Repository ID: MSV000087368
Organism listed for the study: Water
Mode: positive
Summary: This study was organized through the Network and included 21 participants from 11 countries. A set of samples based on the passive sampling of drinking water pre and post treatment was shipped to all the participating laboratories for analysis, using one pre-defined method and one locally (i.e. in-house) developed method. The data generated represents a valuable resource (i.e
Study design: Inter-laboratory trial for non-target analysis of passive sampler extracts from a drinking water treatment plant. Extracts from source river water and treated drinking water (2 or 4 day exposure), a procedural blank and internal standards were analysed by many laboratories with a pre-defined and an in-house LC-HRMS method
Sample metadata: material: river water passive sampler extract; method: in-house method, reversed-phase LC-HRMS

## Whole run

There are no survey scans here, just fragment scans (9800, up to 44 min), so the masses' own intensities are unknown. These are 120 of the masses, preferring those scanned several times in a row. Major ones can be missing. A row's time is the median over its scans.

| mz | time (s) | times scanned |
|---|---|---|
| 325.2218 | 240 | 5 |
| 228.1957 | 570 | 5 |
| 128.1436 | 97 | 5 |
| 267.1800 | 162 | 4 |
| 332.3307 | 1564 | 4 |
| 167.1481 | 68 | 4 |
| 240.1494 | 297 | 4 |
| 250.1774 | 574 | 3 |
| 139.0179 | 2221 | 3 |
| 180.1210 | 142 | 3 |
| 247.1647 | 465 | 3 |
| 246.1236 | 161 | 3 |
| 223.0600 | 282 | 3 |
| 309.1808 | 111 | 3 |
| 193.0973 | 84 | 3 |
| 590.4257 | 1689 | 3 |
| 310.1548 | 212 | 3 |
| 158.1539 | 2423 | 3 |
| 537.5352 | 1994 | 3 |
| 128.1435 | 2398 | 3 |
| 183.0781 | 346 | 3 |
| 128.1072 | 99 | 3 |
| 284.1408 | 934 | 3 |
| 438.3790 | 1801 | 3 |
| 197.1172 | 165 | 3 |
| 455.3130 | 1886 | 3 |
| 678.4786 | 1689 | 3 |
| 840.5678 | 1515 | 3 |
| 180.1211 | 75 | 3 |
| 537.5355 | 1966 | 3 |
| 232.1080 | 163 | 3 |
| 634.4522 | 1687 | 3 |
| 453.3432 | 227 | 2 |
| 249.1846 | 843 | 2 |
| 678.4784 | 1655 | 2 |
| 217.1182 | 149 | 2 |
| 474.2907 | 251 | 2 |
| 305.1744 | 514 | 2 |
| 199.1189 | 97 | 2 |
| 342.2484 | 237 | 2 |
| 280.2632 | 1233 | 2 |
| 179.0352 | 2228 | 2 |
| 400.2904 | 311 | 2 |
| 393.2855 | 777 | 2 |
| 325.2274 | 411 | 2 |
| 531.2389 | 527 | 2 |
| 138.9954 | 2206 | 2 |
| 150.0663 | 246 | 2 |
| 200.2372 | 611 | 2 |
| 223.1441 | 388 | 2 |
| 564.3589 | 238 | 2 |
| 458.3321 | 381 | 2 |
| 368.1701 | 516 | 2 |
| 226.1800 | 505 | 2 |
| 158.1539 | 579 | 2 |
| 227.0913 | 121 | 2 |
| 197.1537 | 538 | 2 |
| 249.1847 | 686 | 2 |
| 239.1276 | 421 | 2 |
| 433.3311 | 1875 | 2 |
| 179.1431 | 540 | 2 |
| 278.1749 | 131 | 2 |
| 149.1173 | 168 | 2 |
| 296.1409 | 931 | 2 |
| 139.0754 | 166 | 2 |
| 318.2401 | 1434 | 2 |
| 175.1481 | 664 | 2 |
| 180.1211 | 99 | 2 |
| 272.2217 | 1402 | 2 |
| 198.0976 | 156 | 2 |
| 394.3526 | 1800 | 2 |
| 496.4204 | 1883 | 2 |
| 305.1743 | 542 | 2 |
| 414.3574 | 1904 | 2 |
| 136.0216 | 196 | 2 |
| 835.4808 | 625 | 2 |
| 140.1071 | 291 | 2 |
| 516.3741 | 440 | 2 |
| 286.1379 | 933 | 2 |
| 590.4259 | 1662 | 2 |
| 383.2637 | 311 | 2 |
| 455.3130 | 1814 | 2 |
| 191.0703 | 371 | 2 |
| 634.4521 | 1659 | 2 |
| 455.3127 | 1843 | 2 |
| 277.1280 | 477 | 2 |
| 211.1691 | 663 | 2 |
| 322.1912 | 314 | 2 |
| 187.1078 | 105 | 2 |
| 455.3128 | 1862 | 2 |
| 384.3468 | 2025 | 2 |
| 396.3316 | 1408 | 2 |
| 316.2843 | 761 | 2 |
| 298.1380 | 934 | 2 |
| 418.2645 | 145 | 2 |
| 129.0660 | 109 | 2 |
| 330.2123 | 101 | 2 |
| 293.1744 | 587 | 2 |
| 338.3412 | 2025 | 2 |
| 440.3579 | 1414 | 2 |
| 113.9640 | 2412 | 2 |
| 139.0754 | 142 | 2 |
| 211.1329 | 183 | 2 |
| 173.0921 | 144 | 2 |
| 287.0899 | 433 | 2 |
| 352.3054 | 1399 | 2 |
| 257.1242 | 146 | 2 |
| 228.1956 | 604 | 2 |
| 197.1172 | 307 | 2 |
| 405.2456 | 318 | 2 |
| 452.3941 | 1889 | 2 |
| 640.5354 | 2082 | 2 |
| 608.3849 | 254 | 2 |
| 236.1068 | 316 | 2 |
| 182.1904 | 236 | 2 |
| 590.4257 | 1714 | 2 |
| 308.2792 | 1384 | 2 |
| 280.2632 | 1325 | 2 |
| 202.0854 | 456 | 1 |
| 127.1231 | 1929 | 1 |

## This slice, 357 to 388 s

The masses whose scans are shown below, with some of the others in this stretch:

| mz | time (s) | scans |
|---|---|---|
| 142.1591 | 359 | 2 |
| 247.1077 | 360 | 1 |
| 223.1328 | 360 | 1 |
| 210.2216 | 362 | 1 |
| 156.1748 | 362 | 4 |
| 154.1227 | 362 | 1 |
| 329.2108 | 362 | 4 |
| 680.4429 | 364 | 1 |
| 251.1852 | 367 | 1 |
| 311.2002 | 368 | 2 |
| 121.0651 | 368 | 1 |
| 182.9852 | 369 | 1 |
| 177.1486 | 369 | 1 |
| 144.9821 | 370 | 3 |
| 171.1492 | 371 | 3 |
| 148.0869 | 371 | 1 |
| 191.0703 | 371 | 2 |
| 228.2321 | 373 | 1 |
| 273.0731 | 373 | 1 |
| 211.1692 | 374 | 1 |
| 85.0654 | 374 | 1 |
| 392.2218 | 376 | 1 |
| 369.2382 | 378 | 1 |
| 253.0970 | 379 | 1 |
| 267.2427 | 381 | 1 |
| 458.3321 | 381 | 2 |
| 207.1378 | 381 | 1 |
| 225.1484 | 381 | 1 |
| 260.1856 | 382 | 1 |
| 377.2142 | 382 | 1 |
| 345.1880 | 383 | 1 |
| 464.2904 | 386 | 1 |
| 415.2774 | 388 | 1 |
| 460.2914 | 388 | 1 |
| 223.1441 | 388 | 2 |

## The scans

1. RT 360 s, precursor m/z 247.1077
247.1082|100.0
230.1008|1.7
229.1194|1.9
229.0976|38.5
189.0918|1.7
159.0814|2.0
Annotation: The ion is C13H15N2O3+.
Peaks:
  247.1082: C13H15N2O3+ (precursor)
  229.0976: C13H13N2O2+ (H2O lost)
  189.0918: C12H13O2+ (CH2N2O lost)
  159.0814: C11H11O+ (C2H4N2O2 lost)

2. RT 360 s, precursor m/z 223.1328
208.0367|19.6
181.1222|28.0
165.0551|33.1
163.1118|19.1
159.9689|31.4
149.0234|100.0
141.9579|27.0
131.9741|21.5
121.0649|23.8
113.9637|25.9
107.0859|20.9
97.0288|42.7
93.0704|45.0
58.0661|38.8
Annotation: Ion C13H19O3+, likely [M+H]+ of C13H18O3; structure open.
Peaks:
  181.1222: C11H17O2+ (C2H2O lost)
  165.0551: C9H9O3+ (C4H10 lost)
  163.1118: C11H15O+ (C2H4O2 lost)
  121.0649: C8H9O+
  107.0859: C8H11+
  97.0288: C5H5O2+
  93.0704: C7H9+

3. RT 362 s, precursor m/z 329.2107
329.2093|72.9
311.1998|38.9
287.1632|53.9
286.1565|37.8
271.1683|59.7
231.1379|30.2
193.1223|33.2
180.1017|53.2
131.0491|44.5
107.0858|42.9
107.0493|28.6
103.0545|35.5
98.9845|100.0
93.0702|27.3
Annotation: Ion C21H29O3+, likely [M+H]+ of C21H28O3; structure open. Likely class: Benzopyrans.
Peaks:
  329.2093: C21H29O3+ (precursor)
  311.1998: C21H27O2+ (H2O lost)
  286.1565: C18H22O3+•
  271.1683: C18H23O2+ (C3H6O lost)
  231.1379: C15H19O2+ (C6H10O lost)
  193.1223: C12H17O2+
  131.0491: C9H7O+
  107.0858: C8H11+
  107.0493: C7H7O+
  103.0545: C8H7+
  93.0702: C7H9+
Structure candidates for C21H28O3 [M+H]+, most likely first:
  CCCCCc1cc(O)c2c(c1)OC(C)(C)C1=C2C(=O)C(C)CC1: 8%
  CCCCCc1cc(O)c2c(c1)OC(C)(C)C1=C2CC(C)CC1=O: 8%
  none of these: 84%

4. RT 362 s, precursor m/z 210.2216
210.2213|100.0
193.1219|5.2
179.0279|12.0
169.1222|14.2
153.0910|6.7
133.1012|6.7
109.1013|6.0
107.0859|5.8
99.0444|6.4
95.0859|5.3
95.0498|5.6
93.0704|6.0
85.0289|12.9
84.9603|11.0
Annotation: Best ion formula, uncertain: C14H28N+. Another ion of the same compound would help confirm this.

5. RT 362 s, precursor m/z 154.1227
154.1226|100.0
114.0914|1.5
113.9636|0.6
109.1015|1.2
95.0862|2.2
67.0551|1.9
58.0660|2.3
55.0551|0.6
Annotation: Ion C9H16NO+, likely [M+H]+ of C9H15NO; structure open. This scan alone may not settle the call.
Peaks:
  154.1226: C9H16NO+ (precursor)
  114.0914: C6H12NO+ (C3H4 lost)
  109.1015: C8H13+ (CH3NO lost)
  95.0862: C7H11+ (C2H5NO lost)
  67.0551: C5H7+ (C4H9NO lost)
  58.0660: C3H8N+ (C6H8O lost)
  55.0551: C4H7+ (C5H9NO lost)
Structure candidates for C9H15NO [M+H]+, most likely first:
  Gabapentin-lactam, O=C1CC2(CCCCC2)CN1: 38%
  none of these: 62%

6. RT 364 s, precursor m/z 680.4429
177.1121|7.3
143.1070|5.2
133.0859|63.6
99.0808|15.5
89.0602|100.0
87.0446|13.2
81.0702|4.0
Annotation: Ion C30H66NO15+, likely [M+NH4]+ of C30H62O15; structure open.
Peaks:
  177.1121: C8H17O4+
  143.1070: C8H15O2+
  133.0859: C6H13O3+
  99.0808: C6H11O+
  89.0602: C4H9O2+
  87.0446: C4H7O2+
  81.0702: C6H9+
Structure candidates for C30H62O15 [M+NH4]+, most likely first:
  CCOCCOCCOCCOCCOCCOCCOCCOCCOCCOCCOCCOCCOCCOCCO: 43%
  OCCOCCOCCOCCOCCOCCOCCCCOCCOCCOCCOCCOCCOCCOCCO: 17%
  none of these: 40%

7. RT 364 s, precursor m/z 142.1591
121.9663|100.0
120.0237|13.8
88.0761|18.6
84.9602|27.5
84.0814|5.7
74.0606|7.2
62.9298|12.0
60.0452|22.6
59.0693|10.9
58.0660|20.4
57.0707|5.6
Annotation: Best ion formula, uncertain: C9H20N+. This spectrum alone may not be enough to confirm it. Some main peaks are unassigned, so the spectrum may be mixed.

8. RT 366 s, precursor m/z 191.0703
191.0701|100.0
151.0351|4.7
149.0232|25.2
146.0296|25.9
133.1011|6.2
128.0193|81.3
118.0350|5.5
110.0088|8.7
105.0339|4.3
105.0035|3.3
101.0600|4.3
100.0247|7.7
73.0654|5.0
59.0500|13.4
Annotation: Precursor loses C3H6 to 149.0232.

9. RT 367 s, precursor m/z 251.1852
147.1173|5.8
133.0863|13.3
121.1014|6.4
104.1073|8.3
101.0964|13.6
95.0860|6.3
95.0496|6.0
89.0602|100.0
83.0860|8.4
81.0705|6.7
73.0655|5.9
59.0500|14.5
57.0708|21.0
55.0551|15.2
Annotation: Likely Tetraethyleneglycol monobutyl ether, CCCCOCCOCCOCCOCCO (C12H26O5, [M+H]+). Likely class: Organooxygen compounds.
Peaks:
  147.1173: C11H15+
  133.0863: C6H13O3+ (piece *CCOCCOCCO)
  121.1014: C9H13+
  101.0964: C6H13O+ (piece *CCOCCCC)
  95.0860: C7H11+
  95.0496: C6H7O+
  89.0602: C4H9O2+ (piece *CCOCCO)
  83.0860: C6H11+
  81.0705: C6H9+
  73.0655: C4H9O+ (piece *OCCCC)
  59.0500: C3H7O+
  57.0708: C4H9+ (piece *CCCC)
  55.0551: C4H7+
Structure candidates for C12H26O5 [M+H]+, most likely first:
  Tetraethyleneglycol monobutyl ether, CCCCOCCOCCOCCOCCO: 73%
  none of these: 27%

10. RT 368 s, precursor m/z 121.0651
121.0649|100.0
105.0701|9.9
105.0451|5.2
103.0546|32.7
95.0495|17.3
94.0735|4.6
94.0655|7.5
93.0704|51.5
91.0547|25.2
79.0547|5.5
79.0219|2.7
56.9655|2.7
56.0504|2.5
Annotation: The ion is C8H9O+.
Peaks:
  121.0649: C8H9O+ (precursor)
  103.0546: C8H7+ (H2O lost)
  95.0495: C6H7O+ (C2H2 lost)
  93.0704: C7H9+ (CO lost)
  91.0547: C7H7+ (CH2O lost)
  79.0547: C6H7+ (C2H2O lost)

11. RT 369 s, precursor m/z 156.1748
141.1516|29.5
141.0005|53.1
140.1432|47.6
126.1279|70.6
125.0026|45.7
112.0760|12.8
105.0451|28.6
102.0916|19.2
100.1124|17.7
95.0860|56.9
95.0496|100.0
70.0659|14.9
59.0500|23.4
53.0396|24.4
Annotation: Best ion formula, uncertain: C10H22N+. Some main peaks are unassigned, so the spectrum may be mixed.

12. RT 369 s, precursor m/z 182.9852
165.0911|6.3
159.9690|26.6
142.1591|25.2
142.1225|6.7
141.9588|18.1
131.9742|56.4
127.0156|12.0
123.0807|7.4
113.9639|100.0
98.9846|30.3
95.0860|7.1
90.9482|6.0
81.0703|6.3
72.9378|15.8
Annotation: Reads as iron adduct ion (FeC5H7N2O2+).

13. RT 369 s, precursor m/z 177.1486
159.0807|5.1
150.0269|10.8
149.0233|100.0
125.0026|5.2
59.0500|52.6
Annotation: Best ion formula, uncertain: C9H21O3+. This spectrum alone may not be enough to confirm it. Some main peaks are unassigned, so the spectrum may be mixed.

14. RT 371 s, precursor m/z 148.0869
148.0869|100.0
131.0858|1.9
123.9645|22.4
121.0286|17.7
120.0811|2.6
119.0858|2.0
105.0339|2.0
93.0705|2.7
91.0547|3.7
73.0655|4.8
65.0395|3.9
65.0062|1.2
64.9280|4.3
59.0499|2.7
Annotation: Best ion formula, uncertain: C8H10N3+. This spectrum alone may not be enough to confirm it.

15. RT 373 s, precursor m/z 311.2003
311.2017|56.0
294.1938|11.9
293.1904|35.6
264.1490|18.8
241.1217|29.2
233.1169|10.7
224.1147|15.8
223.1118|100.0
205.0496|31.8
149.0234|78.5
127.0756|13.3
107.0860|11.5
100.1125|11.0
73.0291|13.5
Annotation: Ion C21H27O2+, likely [M+H]+ of C21H26O2; structure open.
Peaks:
  311.2017: C21H27O2+ (precursor)
  293.1904: C21H25O+ (H2O lost)
  241.1217: C16H17O2+ (C5H10 lost)
  223.1118: C16H15O+ (C5H12O lost)
  127.0756: C7H11O2+
  107.0860: C8H11+
  73.0291: C3H5O2+
Structure candidates for C21H26O2 [M+H]+, most likely first:
  Cannabinol, CCCCCc1cc(O)c2c(c1)OC(C)(C)c1ccc(C)cc1-2: 25%
  none of these: 75%

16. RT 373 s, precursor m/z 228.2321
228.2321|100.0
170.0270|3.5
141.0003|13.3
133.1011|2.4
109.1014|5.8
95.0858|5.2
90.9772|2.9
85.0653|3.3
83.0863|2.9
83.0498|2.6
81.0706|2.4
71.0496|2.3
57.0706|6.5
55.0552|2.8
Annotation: Ion C14H30NO+, likely [M+H]+ of C14H29NO; structure open.
Peaks:
  228.2321: C14H30NO+ (precursor)
  109.1014: C8H13+
  95.0858: C7H11+
  85.0653: C5H9O+
  83.0863: C6H11+
  83.0498: C5H7O+
  81.0706: C6H9+
  71.0496: C4H7O+
  57.0706: C4H9+
  55.0552: C4H7+

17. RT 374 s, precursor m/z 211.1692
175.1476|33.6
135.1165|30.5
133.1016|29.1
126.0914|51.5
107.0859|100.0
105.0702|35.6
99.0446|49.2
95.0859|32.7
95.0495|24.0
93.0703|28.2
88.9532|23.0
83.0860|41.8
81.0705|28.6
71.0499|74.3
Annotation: Ion C13H23O2+, likely [M+H]+ of C13H22O2; structure open.
Peaks:
  175.1476: C13H19+ (2 H2O lost)
  135.1165: C10H15+ (C3H8O2 lost)
  133.1016: C10H13+
  107.0859: C8H11+
  105.0702: C8H9+
  99.0446: C5H7O2+
  95.0859: C7H11+
  95.0495: C6H7O+
  93.0703: C7H9+
  83.0860: C6H11+
  81.0705: C6H9+
  71.0499: C4H7O+
Structure candidates for C13H22O2 [M+H]+, most likely first:
  CC(=O)CCC=C(C)CCC(=O)C(C)C (in silico): 9%
  C=C1CCC(O)C(C)(C)C1CCC(C)=O: 7%
  4-(4-hydroxy-2,6,6-trimethylcyclohexen-1-yl)butan-2-one, CC(=O)CCC1=C(C)CC(O)CC1(C)C: 4%
  none of these: 80%

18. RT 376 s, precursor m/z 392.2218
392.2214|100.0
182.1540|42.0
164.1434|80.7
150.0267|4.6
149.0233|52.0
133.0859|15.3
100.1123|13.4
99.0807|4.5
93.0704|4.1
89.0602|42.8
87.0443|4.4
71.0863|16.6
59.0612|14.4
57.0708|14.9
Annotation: [M]+ of C25H30NO3; a weak lead is Trospium, O=C(OC1CC2CCC(C1)[N+]21CCCC1)C(O)(c1ccccc1)c1ccccc1 or something close to it.
Peaks:
  392.2214: C25H30NO3+ (precursor)
  182.1540: C11H20NO+
  164.1434: C11H18N+
  149.0233: C8H5O3+
  100.1123: C6H14N+
  99.0807: C6H11O+
  93.0704: C7H9+
  87.0443: C4H7O2+
  71.0863: C5H11+
  57.0708: C4H9+
Structure candidates for C25H30NO3 [M]+, most likely first:
  Trospium, O=C(OC1CC2CCC(C1)[N+]21CCCC1)C(O)(c1ccccc1)c1ccccc1: 25%
  none of these: 75%

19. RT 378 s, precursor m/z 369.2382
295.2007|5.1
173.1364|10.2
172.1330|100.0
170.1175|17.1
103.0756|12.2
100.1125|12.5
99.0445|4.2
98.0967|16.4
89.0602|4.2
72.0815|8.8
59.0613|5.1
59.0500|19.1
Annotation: Perindopril, CCCC(NC(C)C(=O)N1C(C(=O)O)CC2CCCCC21)C(=O)OCC or a close isomer (C19H32N2O5, [M+H]+).
Peaks:
  295.2007: C16H27N2O3+ (C3H6O2 lost)
  172.1330: C9H18NO2+
  170.1175: C9H16NO2+
  103.0756: C5H11O2+
  100.1125: C6H14N+
  99.0445: C5H7O2+
  98.0967: C6H12N+
  72.0815: C4H10N+
  59.0613: C2H7N2+
  59.0500: C3H7O+
Structure candidates for C19H32N2O5 [M+H]+, most likely first:
  Perindopril, CCCC(NC(C)C(=O)N1C(C(=O)O)CC2CCCCC21)C(=O)OCC: 13%
  none of these: 87%

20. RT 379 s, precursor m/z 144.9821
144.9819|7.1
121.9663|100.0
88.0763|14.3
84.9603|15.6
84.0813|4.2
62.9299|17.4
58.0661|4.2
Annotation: Reads as iron adduct ion (FeC3H7NO2+).

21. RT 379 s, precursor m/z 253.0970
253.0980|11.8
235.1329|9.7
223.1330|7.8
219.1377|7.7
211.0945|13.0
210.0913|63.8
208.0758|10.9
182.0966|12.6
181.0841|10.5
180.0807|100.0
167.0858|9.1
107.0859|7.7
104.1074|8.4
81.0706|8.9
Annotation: Ion C15H13N2O2+, likely [M+H]+ of C15H12N2O2; structure open.
Peaks:
  253.0980: C15H13N2O2+ (precursor)
  210.0913: C14H12NO+ (HNCO lost)
  208.0758: C14H10NO+ (CH3NO lost)
  182.0966: C13H12N+ (C2HNO2 lost)
  180.0807: C13H10N+ (C2H3NO2 lost)
  167.0858: C13H11+ (C2H2N2O2 lost)
Structure candidates for C15H12N2O2 [M+H]+, most likely first:
  Oxcarbazepine, NC(=O)N1c2ccccc2CC(=O)c2ccccc21: 17%
  Carbamazepine-10,11-epoxide, NC(=O)N1c2ccccc2C2OC2c2ccccc21: 7%
  NC(=O)N1C2=CC3OC3C=C2C=Cc2ccccc21: 3%
  none of these: 73%

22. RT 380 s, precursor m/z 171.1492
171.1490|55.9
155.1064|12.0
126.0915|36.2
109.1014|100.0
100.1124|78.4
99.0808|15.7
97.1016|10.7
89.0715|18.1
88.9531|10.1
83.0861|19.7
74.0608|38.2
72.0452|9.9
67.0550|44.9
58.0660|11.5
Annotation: Ion C9H19N2O+, likely [M+H]+ of C9H18N2O; structure open.
Peaks:
  171.1490: C9H19N2O+ (precursor)
  126.0915: C7H12NO+ (C2H7N lost)
  109.1014: C8H13+ (CH6N2O lost)
  100.1124: C6H14N+ (C3H5NO lost)
  99.0808: C6H11O+ (C3H8N2 lost)
  97.1016: C7H13+ (C2H6N2O lost)
  89.0715: C3H9N2O+ (C6H10 lost)
  83.0861: C6H11+ (C3H8N2O lost)
  74.0608: C3H8NO+ (C6H11N lost)
  72.0452: C3H6NO+ (C6H13N lost)
  67.0550: C5H7+
  58.0660: C3H8N+

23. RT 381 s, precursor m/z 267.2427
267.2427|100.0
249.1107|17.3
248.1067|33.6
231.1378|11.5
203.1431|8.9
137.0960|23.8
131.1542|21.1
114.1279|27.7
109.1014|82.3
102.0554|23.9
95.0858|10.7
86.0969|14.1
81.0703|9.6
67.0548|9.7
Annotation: Fragments with one fitting formula: 137.0960 C9H13O+, 131.1542 C7H19N2+, 114.1279 C7H16N+, 109.1014 C8H13+, 95.0858 C7H11+, 86.0969 C5H12N+, 81.0703 C6H9+. Commonly read as 86.0969 (leucine or isoleucine immonium), though other structures fit.

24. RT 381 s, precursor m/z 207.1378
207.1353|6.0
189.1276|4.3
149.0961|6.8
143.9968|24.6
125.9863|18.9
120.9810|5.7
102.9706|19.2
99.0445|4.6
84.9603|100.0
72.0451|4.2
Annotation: Best ion formula, uncertain: C13H19O2+. Another ion of the same compound would help confirm this. Some main peaks are unassigned, so the spectrum may be mixed.

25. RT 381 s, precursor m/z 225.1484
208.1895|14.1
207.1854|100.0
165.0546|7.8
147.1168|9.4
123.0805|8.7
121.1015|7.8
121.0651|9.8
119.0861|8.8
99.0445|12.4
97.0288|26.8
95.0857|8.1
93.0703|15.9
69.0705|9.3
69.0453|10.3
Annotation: Ion C13H21O3+, likely [M+H]+ of C13H20O3; structure open. Some main peaks are unassigned, so the spectrum may be mixed.

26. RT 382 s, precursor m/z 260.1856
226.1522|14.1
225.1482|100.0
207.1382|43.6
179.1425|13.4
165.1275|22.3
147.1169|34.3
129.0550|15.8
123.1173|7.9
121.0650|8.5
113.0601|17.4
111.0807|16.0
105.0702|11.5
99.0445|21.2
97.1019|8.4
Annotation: Ion C13H26NO4+, likely [M+NH4]+ of C13H22O4; structure open.
Peaks:
  225.1482: C13H21O3+ (H2O + NH3 lost)
  207.1382: C13H19O2+ (2 H2O + NH3 lost)
  179.1425: C12H19O+
  165.1275: C11H17O+
  147.1169: C11H15+
  129.0550: C6H9O3+
  123.1173: C9H15+
  121.0650: C8H9O+
  113.0601: C6H9O2+
  111.0807: C7H11O+
  105.0702: C8H9+
  99.0445: C5H7O2+
  97.1019: C7H13+

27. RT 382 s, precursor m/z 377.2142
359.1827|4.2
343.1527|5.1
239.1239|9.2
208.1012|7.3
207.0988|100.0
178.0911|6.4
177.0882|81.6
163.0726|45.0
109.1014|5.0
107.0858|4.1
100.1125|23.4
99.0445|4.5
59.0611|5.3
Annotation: Level 3: C14H28N6O6 | [M+H]+ | COCN(CO)c1nc(N(COC)COC)nc(N(COC)COC)n1 or isomer.
Peaks:
  239.1239: C8H19N2O6+
  207.0988: C8H11N6O+
  177.0882: C7H9N6+
  163.0726: C6H7N6+
  109.1014: C8H13+
  107.0858: C8H11+
  99.0445: C5H7O2+

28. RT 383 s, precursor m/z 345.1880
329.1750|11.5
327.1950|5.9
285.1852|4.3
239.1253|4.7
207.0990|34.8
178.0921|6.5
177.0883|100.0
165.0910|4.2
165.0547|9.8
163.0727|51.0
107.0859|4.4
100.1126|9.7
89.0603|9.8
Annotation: Not annotated.

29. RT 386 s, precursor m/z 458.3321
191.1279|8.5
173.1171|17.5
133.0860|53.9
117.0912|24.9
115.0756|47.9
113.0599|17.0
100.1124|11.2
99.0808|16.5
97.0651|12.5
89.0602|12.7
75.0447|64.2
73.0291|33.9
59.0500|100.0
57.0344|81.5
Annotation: Ion C21H48NO9+, likely [M+NH4]+ of C21H44O9; structure open.
Peaks:
  191.1279: C9H19O4+
  173.1171: C9H17O3+
  133.0860: C6H13O3+
  117.0912: C6H13O2+
  115.0756: C6H11O2+
  113.0599: C6H9O2+
  99.0808: C6H11O+
  97.0651: C6H9O+
  89.0602: C4H9O2+
  75.0447: C3H7O2+
  73.0291: C3H5O2+
  59.0500: C3H7O+
  57.0344: C3H5O+
Structure candidates for C21H44O9 [M+NH4]+, most likely first:
  CC(O)COC(C)COCC(COCC(C)OCC(C)O)OCC(C)OCC(C)O: 18%
  CC(CO)OCC(C)OCC(C)OCC(C)OCC(C)OCC(C)OCC(O)CO: 11%
  none of these: 71%

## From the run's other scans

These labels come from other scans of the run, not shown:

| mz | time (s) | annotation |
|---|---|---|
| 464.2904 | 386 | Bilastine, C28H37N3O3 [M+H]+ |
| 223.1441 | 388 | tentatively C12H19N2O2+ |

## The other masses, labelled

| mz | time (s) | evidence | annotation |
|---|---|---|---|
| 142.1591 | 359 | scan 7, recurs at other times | tentatively C9H20N+ (the spectrum may be mixed) (perhaps background, or a peak's tail) |
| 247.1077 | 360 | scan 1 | C13H15N2O3+ |
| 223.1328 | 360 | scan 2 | probably C13H18O3 [M+H]+ |
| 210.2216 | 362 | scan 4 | tentatively C14H28N+ |
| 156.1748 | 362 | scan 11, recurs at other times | tentatively C10H22N+ (the spectrum may be mixed) (perhaps background, or a peak's tail) |
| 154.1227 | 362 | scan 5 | probably C9H15NO [M+H]+ |
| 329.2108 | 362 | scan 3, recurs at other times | probably C21H28O3 [M+H]+ (perhaps background, or a peak's tail) |
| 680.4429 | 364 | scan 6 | probably C30H62O15 [M+NH4]+ |
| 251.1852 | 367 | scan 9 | likely Tetraethyleneglycol monobutyl ether, C12H26O5 [M+H]+, usually a lab contaminant |
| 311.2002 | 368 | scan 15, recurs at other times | probably C21H26O2 [M+H]+ (perhaps background, or a peak's tail) |
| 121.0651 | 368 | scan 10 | C8H9O+ |
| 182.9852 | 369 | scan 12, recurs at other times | probably an iron adduct ion (perhaps background, or a peak's tail) |
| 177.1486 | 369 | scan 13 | tentatively C9H21O3+ (the spectrum may be mixed) |
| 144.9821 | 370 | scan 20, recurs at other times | probably an iron adduct ion (perhaps background, or a peak's tail) |
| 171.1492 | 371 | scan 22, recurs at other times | probably C9H18N2O [M+H]+ (perhaps background, or a peak's tail) |
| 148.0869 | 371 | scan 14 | tentatively C8H10N3+ |
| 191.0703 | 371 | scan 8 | unlabelled |
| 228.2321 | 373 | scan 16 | probably C14H29NO [M+H]+ |
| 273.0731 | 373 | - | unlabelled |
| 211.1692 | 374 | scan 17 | probably C13H22O2 [M+H]+ |
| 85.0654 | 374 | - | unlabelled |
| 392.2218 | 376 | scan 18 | tentatively Trospium or an isomer, C25H30NO3 [M]+ |
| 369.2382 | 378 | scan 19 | Perindopril or an isomer, C19H32N2O5 [M+H]+ |
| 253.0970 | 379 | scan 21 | probably C15H12N2O2 [M+H]+ |
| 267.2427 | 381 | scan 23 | unlabelled |
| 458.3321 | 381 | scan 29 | probably C21H44O9 [M+NH4]+ |
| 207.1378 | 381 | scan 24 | tentatively C13H19O2+ (the spectrum may be mixed) |
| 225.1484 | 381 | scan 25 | probably C13H20O3 [M+H]+ (the spectrum may be mixed) |
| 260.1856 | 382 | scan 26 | probably C13H22O4 [M+NH4]+ |
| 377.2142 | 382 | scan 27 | tentatively COCN(CO)c1nc(N(COC)COC)nc(N(COC)COC)n1 or an isomer, C14H28N6O6 [M+H]+, usually a lab contaminant |
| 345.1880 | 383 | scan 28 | unlabelled |
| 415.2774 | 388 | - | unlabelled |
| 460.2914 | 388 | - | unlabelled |